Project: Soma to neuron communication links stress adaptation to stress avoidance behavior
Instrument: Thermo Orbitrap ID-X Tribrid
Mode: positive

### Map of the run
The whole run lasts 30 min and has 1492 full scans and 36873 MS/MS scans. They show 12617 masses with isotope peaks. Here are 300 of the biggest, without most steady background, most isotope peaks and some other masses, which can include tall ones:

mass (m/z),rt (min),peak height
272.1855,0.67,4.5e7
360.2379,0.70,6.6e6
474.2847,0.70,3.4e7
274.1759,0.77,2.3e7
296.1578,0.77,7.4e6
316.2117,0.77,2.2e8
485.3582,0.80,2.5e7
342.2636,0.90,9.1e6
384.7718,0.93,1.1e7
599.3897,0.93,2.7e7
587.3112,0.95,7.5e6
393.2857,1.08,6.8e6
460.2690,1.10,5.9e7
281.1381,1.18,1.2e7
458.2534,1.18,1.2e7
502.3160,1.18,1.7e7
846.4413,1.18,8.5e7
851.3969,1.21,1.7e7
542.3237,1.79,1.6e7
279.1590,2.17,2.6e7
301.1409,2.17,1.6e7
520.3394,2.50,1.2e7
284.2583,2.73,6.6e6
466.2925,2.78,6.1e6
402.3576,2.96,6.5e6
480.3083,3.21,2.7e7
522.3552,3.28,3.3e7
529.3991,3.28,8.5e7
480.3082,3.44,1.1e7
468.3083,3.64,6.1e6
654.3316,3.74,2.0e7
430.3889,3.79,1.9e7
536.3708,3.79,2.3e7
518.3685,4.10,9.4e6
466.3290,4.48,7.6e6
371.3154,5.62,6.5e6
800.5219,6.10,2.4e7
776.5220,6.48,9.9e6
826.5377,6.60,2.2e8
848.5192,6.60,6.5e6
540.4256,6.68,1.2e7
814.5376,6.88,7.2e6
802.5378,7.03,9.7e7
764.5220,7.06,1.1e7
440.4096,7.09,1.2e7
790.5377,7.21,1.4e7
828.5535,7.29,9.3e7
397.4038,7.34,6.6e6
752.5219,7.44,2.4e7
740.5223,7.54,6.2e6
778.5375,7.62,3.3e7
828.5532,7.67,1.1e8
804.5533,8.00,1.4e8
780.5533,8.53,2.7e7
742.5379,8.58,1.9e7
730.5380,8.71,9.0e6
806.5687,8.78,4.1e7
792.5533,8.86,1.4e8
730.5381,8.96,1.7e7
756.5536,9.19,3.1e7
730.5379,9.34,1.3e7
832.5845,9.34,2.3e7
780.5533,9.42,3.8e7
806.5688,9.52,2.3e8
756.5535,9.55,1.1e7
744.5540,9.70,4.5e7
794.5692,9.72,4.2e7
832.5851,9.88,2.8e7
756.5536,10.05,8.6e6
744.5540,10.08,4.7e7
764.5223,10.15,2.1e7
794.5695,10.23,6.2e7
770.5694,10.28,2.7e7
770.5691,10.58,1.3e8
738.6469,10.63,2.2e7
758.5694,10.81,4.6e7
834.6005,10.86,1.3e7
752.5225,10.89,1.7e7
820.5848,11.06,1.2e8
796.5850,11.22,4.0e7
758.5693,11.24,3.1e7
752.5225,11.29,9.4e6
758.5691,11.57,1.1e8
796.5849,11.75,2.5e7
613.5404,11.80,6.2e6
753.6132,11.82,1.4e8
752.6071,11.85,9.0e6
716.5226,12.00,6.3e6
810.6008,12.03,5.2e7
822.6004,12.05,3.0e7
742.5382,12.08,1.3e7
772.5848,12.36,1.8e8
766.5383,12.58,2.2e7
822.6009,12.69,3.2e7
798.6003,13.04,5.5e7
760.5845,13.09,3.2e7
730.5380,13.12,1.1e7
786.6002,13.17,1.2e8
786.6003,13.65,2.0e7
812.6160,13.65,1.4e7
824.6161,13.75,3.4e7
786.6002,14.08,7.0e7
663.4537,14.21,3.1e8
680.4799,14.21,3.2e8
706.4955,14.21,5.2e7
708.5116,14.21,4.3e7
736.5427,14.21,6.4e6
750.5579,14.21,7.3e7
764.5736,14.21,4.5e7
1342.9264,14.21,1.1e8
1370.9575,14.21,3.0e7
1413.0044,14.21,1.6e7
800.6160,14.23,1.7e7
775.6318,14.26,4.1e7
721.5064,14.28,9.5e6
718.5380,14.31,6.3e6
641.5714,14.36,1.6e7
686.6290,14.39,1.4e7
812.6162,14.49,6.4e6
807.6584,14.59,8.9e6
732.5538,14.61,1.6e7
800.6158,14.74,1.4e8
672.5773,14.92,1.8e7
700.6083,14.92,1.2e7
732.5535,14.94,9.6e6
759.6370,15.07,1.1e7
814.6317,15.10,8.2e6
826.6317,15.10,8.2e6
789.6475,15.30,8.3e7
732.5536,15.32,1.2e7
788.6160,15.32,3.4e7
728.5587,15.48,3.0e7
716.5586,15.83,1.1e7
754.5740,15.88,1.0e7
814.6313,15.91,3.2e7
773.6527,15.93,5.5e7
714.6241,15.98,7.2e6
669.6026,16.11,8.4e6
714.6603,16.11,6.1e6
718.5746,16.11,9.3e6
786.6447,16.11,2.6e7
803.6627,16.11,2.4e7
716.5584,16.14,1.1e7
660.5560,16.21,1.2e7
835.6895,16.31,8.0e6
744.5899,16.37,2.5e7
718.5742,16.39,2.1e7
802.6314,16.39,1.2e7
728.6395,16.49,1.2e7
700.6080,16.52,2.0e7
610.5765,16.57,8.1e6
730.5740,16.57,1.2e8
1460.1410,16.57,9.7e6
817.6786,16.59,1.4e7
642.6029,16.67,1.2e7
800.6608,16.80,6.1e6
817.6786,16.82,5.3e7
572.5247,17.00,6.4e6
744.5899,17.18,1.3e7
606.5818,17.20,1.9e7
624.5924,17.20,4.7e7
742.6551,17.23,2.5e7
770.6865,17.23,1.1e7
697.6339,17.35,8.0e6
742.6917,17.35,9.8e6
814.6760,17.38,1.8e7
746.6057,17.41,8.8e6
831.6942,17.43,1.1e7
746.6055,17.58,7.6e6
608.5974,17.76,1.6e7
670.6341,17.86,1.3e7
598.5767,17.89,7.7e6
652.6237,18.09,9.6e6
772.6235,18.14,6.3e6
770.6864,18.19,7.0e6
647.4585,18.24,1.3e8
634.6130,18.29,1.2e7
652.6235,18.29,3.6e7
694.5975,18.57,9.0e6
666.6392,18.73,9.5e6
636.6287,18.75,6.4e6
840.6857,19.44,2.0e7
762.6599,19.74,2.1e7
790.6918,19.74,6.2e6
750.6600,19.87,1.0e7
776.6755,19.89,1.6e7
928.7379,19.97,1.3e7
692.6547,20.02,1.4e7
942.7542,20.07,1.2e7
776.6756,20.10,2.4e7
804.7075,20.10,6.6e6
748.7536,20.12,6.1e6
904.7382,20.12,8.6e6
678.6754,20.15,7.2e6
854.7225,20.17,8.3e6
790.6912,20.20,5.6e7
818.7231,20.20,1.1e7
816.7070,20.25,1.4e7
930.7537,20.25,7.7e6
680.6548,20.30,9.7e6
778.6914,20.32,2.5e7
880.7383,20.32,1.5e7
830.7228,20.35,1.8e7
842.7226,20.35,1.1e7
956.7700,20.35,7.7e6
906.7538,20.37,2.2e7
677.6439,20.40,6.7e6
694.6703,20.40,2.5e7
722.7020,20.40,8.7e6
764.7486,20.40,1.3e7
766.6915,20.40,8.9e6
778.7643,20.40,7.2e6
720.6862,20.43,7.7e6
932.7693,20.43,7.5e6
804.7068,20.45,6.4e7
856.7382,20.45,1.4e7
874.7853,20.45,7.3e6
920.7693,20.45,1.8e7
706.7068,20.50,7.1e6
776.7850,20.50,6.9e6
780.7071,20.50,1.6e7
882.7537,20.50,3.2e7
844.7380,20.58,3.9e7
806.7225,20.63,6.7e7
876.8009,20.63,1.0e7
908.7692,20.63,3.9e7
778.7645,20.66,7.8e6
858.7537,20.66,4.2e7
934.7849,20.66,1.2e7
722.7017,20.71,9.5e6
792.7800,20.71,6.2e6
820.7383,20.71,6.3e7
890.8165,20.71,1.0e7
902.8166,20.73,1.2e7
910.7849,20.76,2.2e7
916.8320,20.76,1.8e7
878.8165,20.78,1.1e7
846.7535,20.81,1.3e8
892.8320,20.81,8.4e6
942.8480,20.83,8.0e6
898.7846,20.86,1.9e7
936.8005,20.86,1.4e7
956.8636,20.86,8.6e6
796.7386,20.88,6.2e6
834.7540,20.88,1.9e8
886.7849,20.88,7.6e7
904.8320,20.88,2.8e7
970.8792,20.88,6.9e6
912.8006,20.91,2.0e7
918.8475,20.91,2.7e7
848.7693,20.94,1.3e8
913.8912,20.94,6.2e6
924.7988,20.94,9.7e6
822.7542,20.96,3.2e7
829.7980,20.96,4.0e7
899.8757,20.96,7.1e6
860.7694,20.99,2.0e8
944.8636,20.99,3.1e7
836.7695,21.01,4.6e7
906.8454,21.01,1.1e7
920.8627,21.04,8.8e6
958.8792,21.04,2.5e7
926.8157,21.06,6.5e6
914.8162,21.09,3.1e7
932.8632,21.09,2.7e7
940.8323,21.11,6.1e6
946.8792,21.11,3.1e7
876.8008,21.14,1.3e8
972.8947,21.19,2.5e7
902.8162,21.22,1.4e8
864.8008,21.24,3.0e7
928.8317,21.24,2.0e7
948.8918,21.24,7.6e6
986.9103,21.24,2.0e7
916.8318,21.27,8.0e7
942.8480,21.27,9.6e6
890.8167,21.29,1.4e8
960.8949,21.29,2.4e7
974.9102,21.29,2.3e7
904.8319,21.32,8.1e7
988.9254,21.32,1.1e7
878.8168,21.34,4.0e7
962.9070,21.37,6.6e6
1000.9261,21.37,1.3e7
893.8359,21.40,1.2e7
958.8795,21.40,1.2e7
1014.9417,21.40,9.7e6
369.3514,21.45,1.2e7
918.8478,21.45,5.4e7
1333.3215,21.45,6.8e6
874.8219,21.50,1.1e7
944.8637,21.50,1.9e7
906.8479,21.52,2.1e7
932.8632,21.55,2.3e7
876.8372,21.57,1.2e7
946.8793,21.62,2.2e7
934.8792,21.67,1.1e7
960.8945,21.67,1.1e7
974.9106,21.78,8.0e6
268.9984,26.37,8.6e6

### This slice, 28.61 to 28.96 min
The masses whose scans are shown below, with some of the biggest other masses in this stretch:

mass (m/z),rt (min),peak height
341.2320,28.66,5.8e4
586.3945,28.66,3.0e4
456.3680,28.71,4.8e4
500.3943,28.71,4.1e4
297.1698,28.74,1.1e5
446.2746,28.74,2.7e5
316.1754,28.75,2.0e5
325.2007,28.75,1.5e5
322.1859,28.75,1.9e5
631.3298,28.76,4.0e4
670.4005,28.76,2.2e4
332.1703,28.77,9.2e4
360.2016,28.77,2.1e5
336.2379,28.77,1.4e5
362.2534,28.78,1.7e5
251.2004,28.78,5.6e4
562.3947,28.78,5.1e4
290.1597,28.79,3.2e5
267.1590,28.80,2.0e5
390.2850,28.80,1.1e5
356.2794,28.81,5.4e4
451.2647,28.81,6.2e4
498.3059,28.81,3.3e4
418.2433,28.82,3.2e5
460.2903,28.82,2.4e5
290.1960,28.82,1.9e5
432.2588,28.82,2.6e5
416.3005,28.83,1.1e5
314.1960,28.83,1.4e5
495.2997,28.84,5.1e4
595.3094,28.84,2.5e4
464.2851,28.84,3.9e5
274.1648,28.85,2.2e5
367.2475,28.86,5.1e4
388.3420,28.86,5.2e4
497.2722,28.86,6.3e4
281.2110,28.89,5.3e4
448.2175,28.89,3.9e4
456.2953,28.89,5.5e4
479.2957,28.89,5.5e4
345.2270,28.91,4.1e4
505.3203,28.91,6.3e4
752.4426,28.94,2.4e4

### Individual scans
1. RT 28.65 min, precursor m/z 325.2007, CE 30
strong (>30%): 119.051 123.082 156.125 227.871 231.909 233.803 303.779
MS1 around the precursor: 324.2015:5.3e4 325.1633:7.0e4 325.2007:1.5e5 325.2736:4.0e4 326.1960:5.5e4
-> Best ion formula, uncertain: C18H29O5+. A better scan would help confirm this. Some main peaks are unassigned, so the spectrum may be mixed. The spectrum may be mixed.

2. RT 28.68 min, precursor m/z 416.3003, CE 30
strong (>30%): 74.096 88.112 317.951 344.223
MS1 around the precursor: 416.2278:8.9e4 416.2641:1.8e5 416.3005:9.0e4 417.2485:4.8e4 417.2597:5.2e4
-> Best ion formula, uncertain: C22H42NO6+. A better scan would help confirm this. The spectrum may be mixed.
Peaks: 88.112 C5H14N+; 74.096 C4H12N+

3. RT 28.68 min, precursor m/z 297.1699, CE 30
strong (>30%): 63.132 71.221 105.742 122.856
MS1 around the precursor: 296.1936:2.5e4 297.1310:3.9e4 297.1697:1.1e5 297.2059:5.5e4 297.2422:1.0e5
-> Best ion formula, uncertain: C16H25O5+. Another ion of the same compound would help confirm this. Some main peaks are unassigned, so the spectrum may be mixed. The spectrum may be mixed.

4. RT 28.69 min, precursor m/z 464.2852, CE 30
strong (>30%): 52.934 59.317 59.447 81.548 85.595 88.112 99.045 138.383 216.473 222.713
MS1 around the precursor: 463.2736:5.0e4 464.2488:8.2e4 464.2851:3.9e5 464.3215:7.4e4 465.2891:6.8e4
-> Best ion formula, uncertain: C22H42NO9+. A better scan would help confirm this. Some main peaks are unassigned, so the spectrum may be mixed.

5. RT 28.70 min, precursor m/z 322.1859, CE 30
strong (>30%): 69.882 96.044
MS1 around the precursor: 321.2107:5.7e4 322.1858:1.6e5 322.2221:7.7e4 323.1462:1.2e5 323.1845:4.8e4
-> Best ion formula, uncertain: C14H28NO7+. A better scan would help confirm this.
Peaks: 96.044 C5H6NO+
Ranked candidates for C14H24O7 [M+NH4]+: OCC(COCC1CO1)(COCC1CO1)COCC1CO1: 11%; none of these: 89%

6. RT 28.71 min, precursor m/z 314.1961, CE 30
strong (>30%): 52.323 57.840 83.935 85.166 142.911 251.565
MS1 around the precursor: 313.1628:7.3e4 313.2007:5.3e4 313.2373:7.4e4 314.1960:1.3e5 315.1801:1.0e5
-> Best ion formula, uncertain: C16H28NO5+. Another ion of the same compound would help confirm this. Some main peaks are unassigned, so the spectrum may be mixed.

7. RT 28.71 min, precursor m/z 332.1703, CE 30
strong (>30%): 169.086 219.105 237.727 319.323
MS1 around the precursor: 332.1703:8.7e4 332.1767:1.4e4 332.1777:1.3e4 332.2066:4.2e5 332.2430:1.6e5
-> Best ion formula, uncertain: C15H26NO7+. Some main peaks are unassigned, so the spectrum may be mixed. The spectrum may be mixed.

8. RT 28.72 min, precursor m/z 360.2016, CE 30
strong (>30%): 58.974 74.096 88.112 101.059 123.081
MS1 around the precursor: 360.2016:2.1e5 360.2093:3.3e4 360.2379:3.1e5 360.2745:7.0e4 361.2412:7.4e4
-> Best ion formula, uncertain: C17H30NO7+. The spectrum may be mixed.
Peaks: 123.081 C8H11O+; 101.059 C5H9O2+; 88.112 C5H14N+; 74.096 C4H12N+
Ranked candidates for C17H29NO7 [M+H]+: CC(=O)NC1C(OCCCCC(=O)O)OC(COC(C)=O)C(C)C1C: 11%; none of these: 89%

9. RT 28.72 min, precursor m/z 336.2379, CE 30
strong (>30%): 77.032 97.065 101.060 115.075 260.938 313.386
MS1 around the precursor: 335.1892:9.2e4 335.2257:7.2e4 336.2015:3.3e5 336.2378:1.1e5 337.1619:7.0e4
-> Composition C16H34NO6+; not identified further.
Peaks: 115.075 C6H11O2+; 101.060 C5H9O2+; 97.065 C6H9O+

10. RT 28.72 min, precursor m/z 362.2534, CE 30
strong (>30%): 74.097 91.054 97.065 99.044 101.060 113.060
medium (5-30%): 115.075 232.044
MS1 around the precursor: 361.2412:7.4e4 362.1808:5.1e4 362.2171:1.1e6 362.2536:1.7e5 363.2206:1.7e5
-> Composition C18H36NO6+; not identified further.
Peaks: 115.075 C6H11O2+; 113.060 C6H9O2+; 101.060 C5H9O2+; 99.044 C5H7O2+; 97.065 C6H9O+; 91.054 C7H7+; 74.097 C4H12N+

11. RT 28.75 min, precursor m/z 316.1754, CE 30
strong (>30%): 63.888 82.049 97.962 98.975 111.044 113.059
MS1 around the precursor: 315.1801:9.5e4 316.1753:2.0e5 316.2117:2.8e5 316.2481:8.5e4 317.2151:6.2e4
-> Best ion formula, uncertain: C15H26NO6+. The spectrum may be mixed.

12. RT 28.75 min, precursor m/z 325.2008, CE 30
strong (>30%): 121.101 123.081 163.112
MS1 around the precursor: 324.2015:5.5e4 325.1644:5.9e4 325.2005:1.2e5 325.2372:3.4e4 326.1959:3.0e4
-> Composition C18H29O5+; not identified further.
Peaks: 163.112 C11H15O+; 123.081 C8H11O+; 121.101 C9H13+
Ranked candidates for C18H28O5 [M+H]+: CC(C)CC1C(=O)OC2OC3(C)CCC4C(C)CCC1C24OO3: 40%; C=C(C)OC1OC2OC3(C)CCC4C(C)CCC(C1C)C24OO3: 6%; CC(C)C1C(=O)OC2OC3(C)CCC4C(C)CCC1(C)C24OO3: 4%; none of these: 50%

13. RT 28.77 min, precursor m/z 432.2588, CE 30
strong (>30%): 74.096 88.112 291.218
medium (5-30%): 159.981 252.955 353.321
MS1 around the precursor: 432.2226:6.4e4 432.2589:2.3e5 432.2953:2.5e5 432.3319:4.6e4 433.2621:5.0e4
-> Best ion formula, uncertain: C21H38NO8+. A better scan would help confirm this. The spectrum may be mixed.
Peaks: 88.112 C5H14N+; 74.096 C4H12N+

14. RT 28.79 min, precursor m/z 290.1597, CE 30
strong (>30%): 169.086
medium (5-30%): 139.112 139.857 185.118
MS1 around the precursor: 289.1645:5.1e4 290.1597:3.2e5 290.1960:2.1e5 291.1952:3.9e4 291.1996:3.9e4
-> Best ion formula, uncertain: C13H24NO6+.
Peaks: 169.086 C9H13O3+; 139.112 C9H15O+

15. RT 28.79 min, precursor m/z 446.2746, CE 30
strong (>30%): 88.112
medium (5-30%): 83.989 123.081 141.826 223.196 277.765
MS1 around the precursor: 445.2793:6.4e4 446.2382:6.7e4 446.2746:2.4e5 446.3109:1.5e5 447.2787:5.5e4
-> Best ion formula, uncertain: C22H40NO8+. A better scan would help confirm this. The spectrum may be mixed.
Peaks: 123.081 C8H11O+; 88.112 C5H14N+

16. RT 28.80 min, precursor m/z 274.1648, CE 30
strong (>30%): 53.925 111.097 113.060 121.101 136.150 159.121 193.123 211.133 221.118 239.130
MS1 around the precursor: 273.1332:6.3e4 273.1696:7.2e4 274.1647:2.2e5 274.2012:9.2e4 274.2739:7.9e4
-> Best ion formula, uncertain: C13H24NO5+. The spectrum may be mixed.

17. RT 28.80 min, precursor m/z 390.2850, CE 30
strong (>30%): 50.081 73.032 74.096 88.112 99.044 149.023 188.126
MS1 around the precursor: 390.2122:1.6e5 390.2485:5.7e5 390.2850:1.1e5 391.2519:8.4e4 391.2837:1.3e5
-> Best ion formula, uncertain: C20H40NO6+. A better scan would help confirm this. The spectrum may be mixed.
Peaks: 149.023 C8H5O3+; 99.044 C5H7O2+; 88.112 C5H14N+; 74.096 C4H12N+

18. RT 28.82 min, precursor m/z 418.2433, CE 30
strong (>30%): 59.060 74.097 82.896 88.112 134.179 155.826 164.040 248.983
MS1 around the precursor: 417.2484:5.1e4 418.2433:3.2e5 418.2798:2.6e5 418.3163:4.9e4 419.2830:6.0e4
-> Best ion formula, uncertain: C20H36NO8+. Another ion of the same compound would help confirm this. Some main peaks are unassigned, so the spectrum may be mixed. The spectrum may be mixed.

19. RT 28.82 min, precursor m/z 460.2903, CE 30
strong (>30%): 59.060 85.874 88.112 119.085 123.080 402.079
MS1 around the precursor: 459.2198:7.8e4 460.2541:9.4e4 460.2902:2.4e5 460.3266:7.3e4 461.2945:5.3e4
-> Best ion formula, uncertain: C23H42NO8+. A better scan would help confirm this.
Peaks: 123.080 C8H11O+; 119.085 C9H11+; 88.112 C5H14N+

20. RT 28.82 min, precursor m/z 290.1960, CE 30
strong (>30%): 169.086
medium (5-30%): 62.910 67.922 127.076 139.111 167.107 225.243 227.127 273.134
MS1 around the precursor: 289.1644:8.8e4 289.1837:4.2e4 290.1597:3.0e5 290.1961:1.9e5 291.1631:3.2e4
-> Best ion formula, uncertain: C14H28NO5+. A better scan would help confirm this. Some main peaks are unassigned, so the spectrum may be mixed. The spectrum may be mixed.

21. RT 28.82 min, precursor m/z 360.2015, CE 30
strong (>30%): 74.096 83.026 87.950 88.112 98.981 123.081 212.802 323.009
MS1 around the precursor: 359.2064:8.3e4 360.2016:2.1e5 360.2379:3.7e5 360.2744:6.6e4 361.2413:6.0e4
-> Best ion formula, uncertain: C17H30NO7+. A better scan would help confirm this. Some main peaks are unassigned, so the spectrum may be mixed. The spectrum may be mixed.

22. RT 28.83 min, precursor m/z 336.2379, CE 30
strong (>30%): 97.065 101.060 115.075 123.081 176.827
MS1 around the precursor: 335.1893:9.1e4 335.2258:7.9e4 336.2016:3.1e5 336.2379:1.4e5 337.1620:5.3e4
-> Composition C16H34NO6+; not identified further.
Peaks: 123.081 C8H11O+; 115.075 C6H11O2+; 101.060 C5H9O2+; 97.065 C6H9O+

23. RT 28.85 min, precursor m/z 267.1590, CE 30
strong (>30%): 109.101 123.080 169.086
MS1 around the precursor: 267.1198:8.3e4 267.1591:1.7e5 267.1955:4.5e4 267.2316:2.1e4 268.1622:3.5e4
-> Composition C15H23O4+; not identified further.
Peaks: 169.086 C9H13O3+ (C6H10O lost); 123.080 C8H11O+; 109.101 C8H13+

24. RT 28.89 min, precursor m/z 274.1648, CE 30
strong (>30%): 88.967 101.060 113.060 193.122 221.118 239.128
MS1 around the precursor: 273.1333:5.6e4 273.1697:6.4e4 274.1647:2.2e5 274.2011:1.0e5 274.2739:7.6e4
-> C13H24NO5+; most likely C13H20O5 as [M+NH4]+. No structure assigned.
Peaks: 239.128 C13H19O4+ (H2O + NH3 lost); 193.122 C12H17O2+; 113.060 C6H9O2+; 101.060 C5H9O2+

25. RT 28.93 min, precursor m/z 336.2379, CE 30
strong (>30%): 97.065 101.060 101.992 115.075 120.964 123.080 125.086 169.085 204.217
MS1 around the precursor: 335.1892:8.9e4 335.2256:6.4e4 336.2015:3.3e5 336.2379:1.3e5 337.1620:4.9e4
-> Composition C16H34NO6+; not identified further.
Peaks: 169.085 C9H13O3+; 123.080 C8H11O+; 115.075 C6H11O2+; 101.060 C5H9O2+; 97.065 C6H9O+

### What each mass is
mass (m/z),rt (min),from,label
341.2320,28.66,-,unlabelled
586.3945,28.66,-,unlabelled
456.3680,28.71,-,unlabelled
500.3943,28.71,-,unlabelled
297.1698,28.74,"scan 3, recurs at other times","tentatively C16H25O5+ (the spectrum may be mixed) (perhaps background, or a peak's tail)"
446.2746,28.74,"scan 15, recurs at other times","tentatively C22H40NO8+ (the spectrum may be mixed) (perhaps background, or a peak's tail)"
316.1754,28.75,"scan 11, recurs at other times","tentatively C15H26NO6+ (the spectrum may be mixed) (perhaps background, or a peak's tail)"
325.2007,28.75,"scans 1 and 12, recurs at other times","tentatively C18H29O5+ (the spectrum may be mixed) (perhaps background, or a peak's tail)"
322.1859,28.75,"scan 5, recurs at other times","tentatively C14H28NO7+ (perhaps background, or a peak's tail)"
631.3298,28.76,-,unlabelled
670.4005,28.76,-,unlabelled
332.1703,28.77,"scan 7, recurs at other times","tentatively C15H26NO7+ (the spectrum may be mixed) (perhaps background, or a peak's tail)"
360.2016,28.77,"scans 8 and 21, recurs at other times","tentatively C17H30NO7+ (the spectrum may be mixed) (perhaps background, or a peak's tail)"
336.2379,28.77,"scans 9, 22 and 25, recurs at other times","C16H34NO6+ (perhaps background, or a peak's tail)"
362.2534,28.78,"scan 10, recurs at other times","C18H36NO6+ (perhaps background, or a peak's tail)"
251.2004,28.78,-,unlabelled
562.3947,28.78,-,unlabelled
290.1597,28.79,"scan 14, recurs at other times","tentatively C13H24NO6+ (perhaps background, or a peak's tail)"
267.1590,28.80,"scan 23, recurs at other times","C15H23O4+ (perhaps background, or a peak's tail)"
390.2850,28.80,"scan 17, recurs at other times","tentatively C20H40NO6+ (the spectrum may be mixed) (perhaps background, or a peak's tail)"
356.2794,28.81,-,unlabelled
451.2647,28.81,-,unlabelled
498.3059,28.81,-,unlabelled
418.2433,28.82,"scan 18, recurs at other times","tentatively C20H36NO8+ (the spectrum may be mixed) (perhaps background, or a peak's tail)"
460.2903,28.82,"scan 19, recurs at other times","tentatively C23H42NO8+ (perhaps background, or a peak's tail)"
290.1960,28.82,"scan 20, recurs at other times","tentatively C14H28NO5+ (the spectrum may be mixed) (perhaps background, or a peak's tail)"
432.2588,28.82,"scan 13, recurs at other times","tentatively C21H38NO8+ (the spectrum may be mixed) (perhaps background, or a peak's tail)"
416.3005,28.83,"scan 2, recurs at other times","tentatively C22H42NO6+ (the spectrum may be mixed) (perhaps background, or a peak's tail)"
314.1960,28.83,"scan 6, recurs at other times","tentatively C16H28NO5+ (the spectrum may be mixed) (perhaps background, or a peak's tail)"
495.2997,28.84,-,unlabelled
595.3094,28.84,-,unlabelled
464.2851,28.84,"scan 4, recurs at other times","tentatively C22H42NO9+ (the spectrum may be mixed) (perhaps background, or a peak's tail)"
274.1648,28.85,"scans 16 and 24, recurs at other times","probably C13H20O5 [M+NH4]+ (perhaps background, or a peak's tail)"
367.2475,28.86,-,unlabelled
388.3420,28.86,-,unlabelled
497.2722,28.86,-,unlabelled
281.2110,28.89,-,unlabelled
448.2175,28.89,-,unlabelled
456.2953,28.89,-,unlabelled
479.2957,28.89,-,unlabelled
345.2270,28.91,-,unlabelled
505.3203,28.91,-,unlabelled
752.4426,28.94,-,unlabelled